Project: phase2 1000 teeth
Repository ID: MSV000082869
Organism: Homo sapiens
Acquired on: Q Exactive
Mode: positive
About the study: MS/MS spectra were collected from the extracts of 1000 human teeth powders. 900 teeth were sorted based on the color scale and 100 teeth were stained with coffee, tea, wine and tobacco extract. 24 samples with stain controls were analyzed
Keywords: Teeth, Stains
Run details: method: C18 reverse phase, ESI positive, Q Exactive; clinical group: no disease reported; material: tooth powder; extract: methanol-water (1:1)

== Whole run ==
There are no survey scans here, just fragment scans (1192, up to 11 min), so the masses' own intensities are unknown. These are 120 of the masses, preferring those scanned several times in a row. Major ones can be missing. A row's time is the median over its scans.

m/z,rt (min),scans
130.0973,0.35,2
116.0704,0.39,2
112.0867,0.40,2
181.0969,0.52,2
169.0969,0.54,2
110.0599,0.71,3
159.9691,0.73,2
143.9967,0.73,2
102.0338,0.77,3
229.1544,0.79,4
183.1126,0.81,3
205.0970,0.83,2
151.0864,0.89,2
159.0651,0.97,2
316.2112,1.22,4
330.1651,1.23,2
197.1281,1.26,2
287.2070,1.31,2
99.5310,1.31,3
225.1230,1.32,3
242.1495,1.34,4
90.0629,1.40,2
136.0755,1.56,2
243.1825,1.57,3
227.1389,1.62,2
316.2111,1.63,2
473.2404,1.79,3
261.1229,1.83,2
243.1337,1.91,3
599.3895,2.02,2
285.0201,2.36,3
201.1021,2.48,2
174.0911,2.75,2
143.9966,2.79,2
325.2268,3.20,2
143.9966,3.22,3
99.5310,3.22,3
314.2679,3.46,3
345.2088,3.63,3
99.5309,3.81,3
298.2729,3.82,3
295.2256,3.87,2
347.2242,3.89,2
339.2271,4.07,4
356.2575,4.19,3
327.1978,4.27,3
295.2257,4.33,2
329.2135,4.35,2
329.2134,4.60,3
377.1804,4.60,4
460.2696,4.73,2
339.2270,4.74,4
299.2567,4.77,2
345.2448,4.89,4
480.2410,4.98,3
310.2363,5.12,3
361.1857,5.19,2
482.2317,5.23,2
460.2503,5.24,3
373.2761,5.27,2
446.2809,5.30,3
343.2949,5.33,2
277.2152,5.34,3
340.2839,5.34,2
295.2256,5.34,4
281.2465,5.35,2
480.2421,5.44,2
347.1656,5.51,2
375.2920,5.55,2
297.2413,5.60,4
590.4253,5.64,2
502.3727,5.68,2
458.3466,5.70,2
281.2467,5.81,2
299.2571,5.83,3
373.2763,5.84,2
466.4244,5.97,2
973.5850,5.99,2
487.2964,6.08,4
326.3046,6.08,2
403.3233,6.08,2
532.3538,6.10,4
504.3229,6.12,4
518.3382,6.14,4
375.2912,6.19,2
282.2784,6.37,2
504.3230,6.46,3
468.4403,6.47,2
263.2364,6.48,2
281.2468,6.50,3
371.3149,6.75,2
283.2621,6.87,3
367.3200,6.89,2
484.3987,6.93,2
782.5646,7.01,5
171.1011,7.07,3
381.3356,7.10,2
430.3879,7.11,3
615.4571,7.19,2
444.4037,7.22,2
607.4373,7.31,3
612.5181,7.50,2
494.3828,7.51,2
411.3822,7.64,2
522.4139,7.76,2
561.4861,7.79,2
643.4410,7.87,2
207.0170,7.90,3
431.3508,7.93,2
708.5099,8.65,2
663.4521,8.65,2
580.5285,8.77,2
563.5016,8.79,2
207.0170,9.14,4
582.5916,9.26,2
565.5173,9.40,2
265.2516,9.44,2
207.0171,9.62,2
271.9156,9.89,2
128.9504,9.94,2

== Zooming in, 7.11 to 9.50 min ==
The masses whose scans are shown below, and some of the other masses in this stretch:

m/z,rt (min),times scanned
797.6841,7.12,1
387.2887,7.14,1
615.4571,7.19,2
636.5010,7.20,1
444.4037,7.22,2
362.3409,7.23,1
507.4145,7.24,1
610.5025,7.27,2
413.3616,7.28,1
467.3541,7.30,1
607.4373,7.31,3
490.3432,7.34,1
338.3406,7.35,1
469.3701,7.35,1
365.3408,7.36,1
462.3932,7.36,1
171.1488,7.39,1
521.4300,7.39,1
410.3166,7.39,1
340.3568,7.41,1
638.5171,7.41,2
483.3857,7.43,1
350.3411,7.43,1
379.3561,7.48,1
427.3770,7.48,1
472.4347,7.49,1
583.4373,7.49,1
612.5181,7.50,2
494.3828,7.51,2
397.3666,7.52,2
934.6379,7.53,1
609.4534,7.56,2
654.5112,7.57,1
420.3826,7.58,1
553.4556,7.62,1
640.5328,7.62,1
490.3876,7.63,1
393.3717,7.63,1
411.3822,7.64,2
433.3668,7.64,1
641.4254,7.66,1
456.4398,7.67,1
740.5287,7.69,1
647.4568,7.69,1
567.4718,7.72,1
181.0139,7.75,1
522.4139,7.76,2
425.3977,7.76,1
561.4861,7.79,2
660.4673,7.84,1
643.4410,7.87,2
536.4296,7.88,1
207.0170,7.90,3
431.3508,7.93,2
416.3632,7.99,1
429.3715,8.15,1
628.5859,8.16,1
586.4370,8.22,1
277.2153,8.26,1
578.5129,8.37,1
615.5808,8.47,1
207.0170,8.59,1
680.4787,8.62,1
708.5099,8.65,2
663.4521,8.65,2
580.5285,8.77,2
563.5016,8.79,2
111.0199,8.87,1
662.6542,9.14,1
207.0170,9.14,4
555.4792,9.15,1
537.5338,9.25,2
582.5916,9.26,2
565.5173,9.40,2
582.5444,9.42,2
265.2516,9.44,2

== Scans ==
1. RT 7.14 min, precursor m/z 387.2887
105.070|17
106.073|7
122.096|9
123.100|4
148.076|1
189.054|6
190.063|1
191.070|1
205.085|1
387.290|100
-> Best ion formula, uncertain: C25H39O3+. Possibly formed in the source.
Peak formulas, by exact mass:
105.070: C8H9+
189.054: C11H9O3+
191.070: C11H11O3+
205.085: C12H13O3+
387.290: precursor

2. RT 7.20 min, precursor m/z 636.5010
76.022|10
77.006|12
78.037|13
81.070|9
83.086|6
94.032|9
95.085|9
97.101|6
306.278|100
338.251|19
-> Small ions: 97.101 C7H13+, 95.085 C7H11+, 83.086 C6H11+, 81.070 C6H9+. Candidate ion formulas, none certain: C38H70NO4S+ 0.10.

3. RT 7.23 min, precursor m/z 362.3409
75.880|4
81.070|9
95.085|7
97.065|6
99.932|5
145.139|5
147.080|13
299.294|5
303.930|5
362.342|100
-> Composition C24H44NO+; not identified further.
Peak formulas, by exact mass:
81.070: C6H9+
95.085: C7H11+
97.065: C6H9O+
147.080: C10H11O+
362.342: precursor

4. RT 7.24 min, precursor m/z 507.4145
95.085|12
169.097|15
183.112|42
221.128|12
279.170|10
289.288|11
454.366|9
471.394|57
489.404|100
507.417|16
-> Composition C30H55N2O4+; not identified further.
Peak formulas, by exact mass:
95.085: C7H11+
169.097: C8H13N2O2+
183.112: C9H15N2O2+
221.128: C12H17N2O2+
279.170: C15H23N2O3+
289.288: C21H37+
454.366: C30H48NO2+ loss of 2 H2O + NH3
471.394: C30H51N2O2+ loss of 2 H2O
489.404: C30H53N2O3+ loss of H2O
507.417: precursor

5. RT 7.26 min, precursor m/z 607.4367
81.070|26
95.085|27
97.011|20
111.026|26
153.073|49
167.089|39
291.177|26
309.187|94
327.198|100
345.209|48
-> Small ions: 95.085 C7H11+, 81.070 C6H9+. Candidate ion formulas, none certain: C36H63O5S+ 0.40.

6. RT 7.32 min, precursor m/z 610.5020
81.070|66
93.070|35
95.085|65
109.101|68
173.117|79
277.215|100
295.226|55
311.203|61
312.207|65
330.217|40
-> C36H68NO6+; most likely C36H64O6 as [M+NH4]+. No structure assigned. Likely class: Fatty Acyls.
Peak formulas, by exact mass:
81.070: C6H9+
93.070: C7H9+
95.085: C7H11+
109.101: C8H13+
173.117: C9H17O3+
277.215: C18H29O2+
295.226: C18H31O3+
312.207: C21H28O2+•
330.217: C21H30O3+•

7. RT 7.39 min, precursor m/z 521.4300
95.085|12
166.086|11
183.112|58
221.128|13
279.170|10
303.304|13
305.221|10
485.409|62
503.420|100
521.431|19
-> Composition C31H57N2O4+; not identified further.
Peak formulas, by exact mass:
95.085: C7H11+
166.086: C9H12NO2+
183.112: C9H15N2O2+
221.128: C12H17N2O2+
279.170: C15H23N2O3+
303.304: C22H39+
305.221: C18H29N2O2+
485.409: C31H53N2O2+ loss of 2 H2O
503.420: C31H55N2O3+ loss of H2O
521.431: precursor

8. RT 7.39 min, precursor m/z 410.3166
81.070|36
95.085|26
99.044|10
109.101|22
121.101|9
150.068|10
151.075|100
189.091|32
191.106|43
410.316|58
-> Precursor ion composition C28H42O2+; no structure assigned.
Peak formulas, by exact mass:
81.070: C6H9+
95.085: C7H11+
99.044: C5H7O2+
109.101: C8H13+
121.101: C9H13+
151.075: C9H11O2+
189.091: C12H13O2+
191.106: C12H15O2+
410.316: precursor

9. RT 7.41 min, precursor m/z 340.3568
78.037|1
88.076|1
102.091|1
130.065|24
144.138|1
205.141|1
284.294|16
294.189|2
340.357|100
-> Best ion formula, uncertain: C22H46NO+.

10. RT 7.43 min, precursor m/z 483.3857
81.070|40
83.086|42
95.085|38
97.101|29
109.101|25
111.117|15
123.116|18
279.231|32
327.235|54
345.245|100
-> Best ion formula, uncertain: C29H55O3S+.
Peak formulas, by exact mass:
81.070: C6H9+
83.086: C6H11+
95.085: C7H11+
97.101: C7H13+
109.101: C8H13+
111.117: C8H15+
123.116: C9H15+
279.231: C18H31O2+
327.235: C19H35O2S+
345.245: C19H37O3S+

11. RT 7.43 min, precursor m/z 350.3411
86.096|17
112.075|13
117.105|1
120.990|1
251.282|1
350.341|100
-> Composition C23H44NO+; not identified further.
Peak formulas, by exact mass:
86.096: C5H12N+
112.075: C6H10NO+
350.341: precursor

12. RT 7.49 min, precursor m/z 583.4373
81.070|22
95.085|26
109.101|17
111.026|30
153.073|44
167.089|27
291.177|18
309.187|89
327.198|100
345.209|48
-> Small ions: 109.101 C8H13+, 95.085 C7H11+, 81.070 C6H9+. Candidate ion formulas, none certain: C34H63O5S+ 0.38.

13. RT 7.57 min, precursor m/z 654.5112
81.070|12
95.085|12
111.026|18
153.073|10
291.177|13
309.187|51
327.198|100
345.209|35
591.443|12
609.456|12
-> Best ion formula, uncertain: C38H72NO5S+.
Peak formulas, by exact mass:
81.070: C6H9+
95.085: C7H11+
111.026: C6H7S+
153.073: C9H13S+
291.177: C18H27OS+
309.187: C18H29O2S+
327.198: C18H31O3S+
345.209: C18H33O4S+
591.443: C36H63O4S+
609.456: C36H65O5S+ loss of C2H7N

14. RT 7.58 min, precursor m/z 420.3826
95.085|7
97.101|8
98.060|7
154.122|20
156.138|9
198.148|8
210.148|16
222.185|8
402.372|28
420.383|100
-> Composition C27H50NO2+; not identified further.
Peak formulas, by exact mass:
95.085: C7H11+
97.101: C7H13+
98.060: C5H8NO+
154.122: C9H16NO+
156.138: C9H18NO+
198.148: C11H20NO2+
210.148: C12H20NO2+
222.185: C14H24NO+
402.372: C27H48NO+ loss of H2O
420.383: precursor

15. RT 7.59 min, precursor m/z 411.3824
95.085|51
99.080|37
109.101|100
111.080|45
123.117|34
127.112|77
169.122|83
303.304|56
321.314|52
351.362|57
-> Composition C26H51O3+; not identified further.
Peak formulas, by exact mass:
95.085: C7H11+
99.080: C6H11O+
109.101: C8H13+
111.080: C7H11O+
123.117: C9H15+
127.112: C8H15O+
169.122: C10H17O2+
321.314: C22H41O+ loss of C4H10O2
351.362: C24H47O+ loss of C2H4O2

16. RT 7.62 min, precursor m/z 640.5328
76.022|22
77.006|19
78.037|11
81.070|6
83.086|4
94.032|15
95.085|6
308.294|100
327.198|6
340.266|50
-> Best ion formula, uncertain: C34H74NO9+. A better scan would help confirm this.

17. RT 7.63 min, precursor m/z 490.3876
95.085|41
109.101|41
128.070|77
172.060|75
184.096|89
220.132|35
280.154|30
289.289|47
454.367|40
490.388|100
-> Composition C30H52NO4+; not identified further.
Peak formulas, by exact mass:
95.085: C7H11+
109.101: C8H13+
128.070: C6H10NO2+
172.060: C7H10NO4+
184.096: C9H14NO3+
220.132: C13H18NO2+
280.154: C15H22NO4+
289.289: C21H37+
454.367: C30H48NO2+ loss of 2 H2O
490.388: precursor

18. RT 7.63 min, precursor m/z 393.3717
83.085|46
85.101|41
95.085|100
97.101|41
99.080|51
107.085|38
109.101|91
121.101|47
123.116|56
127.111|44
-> Composition C26H49O2+; not identified further.
Peak formulas, by exact mass:
83.085: C6H11+
85.101: C6H13+
95.085: C7H11+
97.101: C7H13+
99.080: C6H11O+
107.085: C8H11+
109.101: C8H13+
121.101: C9H13+
123.116: C9H15+
127.111: C8H15O+

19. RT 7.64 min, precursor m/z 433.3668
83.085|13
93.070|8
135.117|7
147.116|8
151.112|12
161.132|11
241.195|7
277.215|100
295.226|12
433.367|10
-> Best ion formula, uncertain: C28H49O3+.
Peak formulas, by exact mass:
83.085: C6H11+
93.070: C7H9+
135.117: C10H15+
147.116: C11H15+
151.112: C10H15O+
161.132: C12H17+
277.215: C18H29O2+
295.226: C18H31O3+
433.367: precursor

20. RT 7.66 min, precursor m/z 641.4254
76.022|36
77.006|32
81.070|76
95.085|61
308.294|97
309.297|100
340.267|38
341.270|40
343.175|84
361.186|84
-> Small ions: 95.085 C7H11+, 81.070 C6H9+.

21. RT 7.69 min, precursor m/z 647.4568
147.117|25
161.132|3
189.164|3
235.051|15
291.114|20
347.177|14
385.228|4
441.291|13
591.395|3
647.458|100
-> C42H64O3P+; most likely C42H63O3P as [M+H]+. No structure assigned.
Peak formulas, by exact mass:
147.117: C11H15+
161.132: C12H17+
189.164: C14H21+
235.051: C12H12O3P+
291.114: C16H20O3P+
347.177: C20H28O3P+
591.395: C38H56O3P+ loss of C4H8
647.458: precursor

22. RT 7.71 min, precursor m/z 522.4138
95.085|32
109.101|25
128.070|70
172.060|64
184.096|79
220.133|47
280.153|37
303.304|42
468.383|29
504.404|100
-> C31H56NO5+; most likely C31H55NO5 as [M+H]+. No structure assigned.
Peak formulas, by exact mass:
95.085: C7H11+
109.101: C8H13+
128.070: C6H10NO2+
172.060: C7H10NO4+
184.096: C9H14NO3+
220.133: C13H18NO2+
280.153: C15H22NO4+
303.304: C22H39+
468.383: C31H50NO2+ loss of 3 H2O
504.404: C31H54NO4+ loss of H2O

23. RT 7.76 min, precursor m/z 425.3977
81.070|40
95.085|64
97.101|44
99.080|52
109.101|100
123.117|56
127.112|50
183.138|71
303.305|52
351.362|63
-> C27H53O3+; most likely C27H52O3 as [M+H]+. No structure assigned.
Peak formulas, by exact mass:
81.070: C6H9+
95.085: C7H11+
97.101: C7H13+
99.080: C6H11O+
109.101: C8H13+
123.117: C9H15+
127.112: C8H15O+
183.138: C11H19O2+
351.362: C24H47O+ loss of C3H6O2

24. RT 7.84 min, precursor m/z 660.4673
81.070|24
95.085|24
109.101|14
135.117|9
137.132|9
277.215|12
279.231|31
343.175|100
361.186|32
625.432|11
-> Best ion formula, uncertain: C36H62N5O6+.
Peak formulas, by exact mass:
81.070: C6H9+
95.085: C7H11+
109.101: C8H13+
135.117: C10H15+
137.132: C10H17+
277.215: C18H29O2+
279.231: C18H31O2+
343.175: C18H23N4O3+
361.186: C18H25N4O4+
625.432: C36H57N4O5+ loss of H2O + NH3
Candidates for C36H61N5O6 [M+H]+, with the chance of each:
CCCCCCCCCCCCCCCCC(NC(=O)CCCCCCCCCCCNc1ccc([N+](=O)[O-])c2nonc12)C(=O)O (in silico) (0.11)
not listed (0.89)

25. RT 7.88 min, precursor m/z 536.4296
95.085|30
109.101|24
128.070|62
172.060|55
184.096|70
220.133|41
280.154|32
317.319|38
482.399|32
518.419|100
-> C32H58NO5+; most likely C32H57NO5 as [M+H]+. No structure assigned.
Peak formulas, by exact mass:
95.085: C7H11+
109.101: C8H13+
128.070: C6H10NO2+
172.060: C7H10NO4+
184.096: C9H14NO3+
220.133: C13H18NO2+
280.154: C15H22NO4+
317.319: C23H41+
482.399: C32H52NO2+ loss of 3 H2O
518.419: C32H56NO4+ loss of H2O

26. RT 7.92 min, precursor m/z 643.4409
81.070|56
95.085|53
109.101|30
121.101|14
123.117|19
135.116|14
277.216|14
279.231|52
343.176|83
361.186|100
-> Small ions: 135.116 C10H15+, 123.117 C9H15+, 121.101 C9H13+, 109.101 C8H13+, 95.085 C7H11+, 81.070 C6H9+. Candidate ion formulas, none certain: C36H59N4O6+ 0.36.

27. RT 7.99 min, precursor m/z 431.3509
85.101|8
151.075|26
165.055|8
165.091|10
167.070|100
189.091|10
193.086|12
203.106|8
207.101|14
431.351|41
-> Composition C28H47O3+; not identified further.
Peak formulas, by exact mass:
85.101: C6H13+
151.075: C9H11O2+
165.055: C9H9O3+
165.091: C10H13O2+
167.070: C9H11O3+
189.091: C12H13O2+
193.086: C11H13O3+
203.106: C13H15O2+
207.101: C12H15O3+
431.351: precursor

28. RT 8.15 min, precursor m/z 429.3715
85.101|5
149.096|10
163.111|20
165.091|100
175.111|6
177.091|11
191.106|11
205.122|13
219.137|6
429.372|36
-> Composition C29H49O2+; not identified further.
Peak formulas, by exact mass:
85.101: C6H13+
149.096: C10H13O+
163.111: C11H15O+
165.091: C10H13O2+
175.111: C12H15O+
177.091: C11H13O2+
191.106: C12H15O2+
205.122: C13H17O2+
219.137: C14H19O2+
429.372: precursor

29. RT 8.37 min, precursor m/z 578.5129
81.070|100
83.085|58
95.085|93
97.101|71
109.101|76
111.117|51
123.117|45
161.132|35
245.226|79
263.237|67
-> Best ion formula, uncertain: C36H68NO4+.
Peak formulas, by exact mass:
81.070: C6H9+
83.085: C6H11+
95.085: C7H11+
97.101: C7H13+
109.101: C8H13+
111.117: C8H15+
123.117: C9H15+
161.132: C12H17+
245.226: C18H29+
263.237: C18H31O+
Candidates for C36H64O4 [M+NH4]+, with the chance of each:
12-[(9Z,12Z)-octadeca-9,12-dienoyl]oxyoctadec-9-enoic acid, CCCCCC=CCC=CCCCCCCCC(=O)OC(CC=CCCCCCCCC(=O)O)CCCCCC (0.11)
CCCCCC=CCC=CCCCCCCCC(=O)OC(=O)CCCCCCCC=CCC(O)CCCCCC (0.06)
FAHFA 36:3, CCCCCC=CCC=CCCCCCCCC(=O)OC(C=CCCCCCCCC)CCCCCCC(=O)O (0.03)
not listed (0.80)

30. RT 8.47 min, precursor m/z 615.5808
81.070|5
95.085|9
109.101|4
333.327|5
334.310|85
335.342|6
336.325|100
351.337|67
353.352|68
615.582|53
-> C40H75N2O2+; most likely C40H74N2O2 as [M+H]+. No structure assigned.
Peak formulas, by exact mass:
81.070: C6H9+
95.085: C7H11+
109.101: C8H13+
333.327: C22H41N2+
334.310: C22H40NO+
335.342: C22H43N2+
336.325: C22H42NO+
351.337: C22H43N2O+
353.352: C22H45N2O+
615.582: precursor
Candidates for C40H74N2O2 [M+H]+, with the chance of each:
CCCCCC=CCC=CCCCCCCCC(=O)NCCCCNC(=O)CCCCCCCC=CCCCCCCCC (in silico) (0.18)
CCCCCC=CCC=CCCCCCCCC(=O)NCC(C)CNC(=O)CCCCCCCC=CCCCCCCCC (in silico) (0.05)
not listed (0.77)

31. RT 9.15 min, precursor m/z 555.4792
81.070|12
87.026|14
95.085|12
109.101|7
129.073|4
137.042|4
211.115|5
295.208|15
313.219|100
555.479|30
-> Small ions: 109.101 C8H13+, 95.085 C7H11+, 81.070 C6H9+. Candidate ion formulas, none certain: C34H67O3S+ 0.44.

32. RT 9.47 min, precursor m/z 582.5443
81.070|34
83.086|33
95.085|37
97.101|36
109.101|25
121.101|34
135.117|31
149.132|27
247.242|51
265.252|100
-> [M+NH4]+ of C36H68O4; a weak lead is 7-[(Z)-icos-11-enoyl]oxyhexadecanoic acid, CCCCCCCCC=CCCCCCCCCCC(=O)OC(CCCCCCCCC)CCCCCC(=O)O or something close to it.
Peak formulas, by exact mass:
81.070: C6H9+
83.086: C6H11+
95.085: C7H11+
97.101: C7H13+
109.101: C8H13+
121.101: C9H13+
135.117: C10H15+
149.132: C11H17+
247.242: C18H31+
265.252: C18H33O+

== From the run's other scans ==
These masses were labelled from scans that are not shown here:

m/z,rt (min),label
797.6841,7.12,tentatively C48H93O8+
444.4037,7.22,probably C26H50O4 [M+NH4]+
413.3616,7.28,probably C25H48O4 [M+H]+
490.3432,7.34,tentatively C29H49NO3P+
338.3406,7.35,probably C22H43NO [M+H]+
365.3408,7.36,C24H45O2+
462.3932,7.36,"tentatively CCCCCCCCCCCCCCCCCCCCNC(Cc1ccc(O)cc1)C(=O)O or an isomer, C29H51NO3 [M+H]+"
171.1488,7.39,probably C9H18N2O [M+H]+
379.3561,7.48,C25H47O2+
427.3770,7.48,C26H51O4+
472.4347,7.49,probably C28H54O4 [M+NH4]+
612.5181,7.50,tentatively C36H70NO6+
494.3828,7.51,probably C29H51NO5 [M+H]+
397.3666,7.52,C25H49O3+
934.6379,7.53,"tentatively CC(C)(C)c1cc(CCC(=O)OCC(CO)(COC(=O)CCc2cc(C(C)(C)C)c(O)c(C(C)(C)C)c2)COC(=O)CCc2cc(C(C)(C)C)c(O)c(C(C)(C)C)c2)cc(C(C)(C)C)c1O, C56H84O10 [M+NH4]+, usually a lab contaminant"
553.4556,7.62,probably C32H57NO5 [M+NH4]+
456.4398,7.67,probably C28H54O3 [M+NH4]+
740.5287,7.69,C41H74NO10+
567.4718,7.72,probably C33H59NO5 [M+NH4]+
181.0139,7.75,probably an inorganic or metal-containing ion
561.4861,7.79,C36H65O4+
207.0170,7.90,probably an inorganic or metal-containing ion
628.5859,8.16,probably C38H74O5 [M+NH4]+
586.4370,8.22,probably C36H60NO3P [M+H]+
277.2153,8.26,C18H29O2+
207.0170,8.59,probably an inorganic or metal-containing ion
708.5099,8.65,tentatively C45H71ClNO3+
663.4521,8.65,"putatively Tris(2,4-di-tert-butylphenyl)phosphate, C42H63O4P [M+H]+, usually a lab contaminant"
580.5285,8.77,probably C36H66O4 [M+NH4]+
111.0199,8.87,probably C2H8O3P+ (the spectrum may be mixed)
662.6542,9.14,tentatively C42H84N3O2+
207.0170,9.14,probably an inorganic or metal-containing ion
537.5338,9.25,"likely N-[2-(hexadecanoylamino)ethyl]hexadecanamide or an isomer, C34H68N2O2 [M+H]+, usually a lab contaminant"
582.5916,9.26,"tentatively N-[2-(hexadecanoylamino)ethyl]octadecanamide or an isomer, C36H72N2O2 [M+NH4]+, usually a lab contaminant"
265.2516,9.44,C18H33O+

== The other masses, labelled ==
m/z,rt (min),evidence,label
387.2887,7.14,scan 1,tentatively C25H39O3+
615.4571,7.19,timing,probably [M+Na]+ of the molecule that gives 610.5025 (C36H64O6)
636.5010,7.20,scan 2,unknown
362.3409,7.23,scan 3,C24H44NO+
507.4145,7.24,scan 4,C30H55N2O4+
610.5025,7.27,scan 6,probably C36H64O6 [M+NH4]+
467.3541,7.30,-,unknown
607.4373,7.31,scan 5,unknown
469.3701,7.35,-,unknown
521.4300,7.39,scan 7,C31H57N2O4+
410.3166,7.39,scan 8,C28H42O2+
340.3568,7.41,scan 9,tentatively C22H46NO+
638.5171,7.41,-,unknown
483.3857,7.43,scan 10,tentatively C29H55O3S+
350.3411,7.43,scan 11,C23H44NO+
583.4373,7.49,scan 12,unknown
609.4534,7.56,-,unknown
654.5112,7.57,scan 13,tentatively C38H72NO5S+
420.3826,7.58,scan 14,C27H50NO2+
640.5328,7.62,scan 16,tentatively C34H74NO9+
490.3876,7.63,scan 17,C30H52NO4+
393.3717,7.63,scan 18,C26H49O2+
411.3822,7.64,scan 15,C26H51O3+
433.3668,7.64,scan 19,tentatively C28H49O3+
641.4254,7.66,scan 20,unknown
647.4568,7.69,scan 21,probably C42H63O3P [M+H]+
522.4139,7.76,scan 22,probably C31H55NO5 [M+H]+
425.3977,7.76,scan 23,probably C27H52O3 [M+H]+
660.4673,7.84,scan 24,tentatively C36H62N5O6+
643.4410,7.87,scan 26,unknown
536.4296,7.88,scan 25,probably C32H57NO5 [M+H]+
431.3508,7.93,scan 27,C28H47O3+
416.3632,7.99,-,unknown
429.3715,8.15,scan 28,C29H49O2+
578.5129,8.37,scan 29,tentatively C36H68NO4+
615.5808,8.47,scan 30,probably C40H74N2O2 [M+H]+
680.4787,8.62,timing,"probably [M+NH4]+ of the molecule that gives 663.4521 (putatively Tris(2,4-di-tert-butylphenyl)phosphate), usually a lab contaminant"
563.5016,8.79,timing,probably [M+H]+ of the molecule that gives 580.5285 (C36H66O4)
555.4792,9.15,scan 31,unknown
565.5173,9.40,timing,probably [M+H]+ of the molecule that gives 582.5444 (tentatively 7-[(Z)-icos-11-enoyl]oxyhexadecanoic acid or an isomer)
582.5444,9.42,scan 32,"tentatively 7-[(Z)-icos-11-enoyl]oxyhexadecanoic acid or an isomer, C36H68O4 [M+NH4]+"

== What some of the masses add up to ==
- At 7.27 min, 2 masses probably come from one molecule, C36H64O6: 610.5025 [M+NH4]+ and 615.4571 [M+Na]+.
- At 8.65 min, 2 masses probably come from one molecule, putatively Tris(2,4-di-tert-butylphenyl)phosphate (C42H63O4P), usually a lab contaminant: 663.4521 [M+H]+ and 680.4787 [M+NH4]+.
- At 8.77 min, 2 masses probably come from one molecule, C36H66O4: 580.5285 [M+NH4]+ and 563.5016 [M+H]+.
- At 9.42 min, 2 masses probably come from one molecule, tentatively 7-[(Z)-icos-11-enoyl]oxyhexadecanoic acid or an isomer (C36H68O4): 582.5444 [M+NH4]+ and 565.5173 [M+H]+.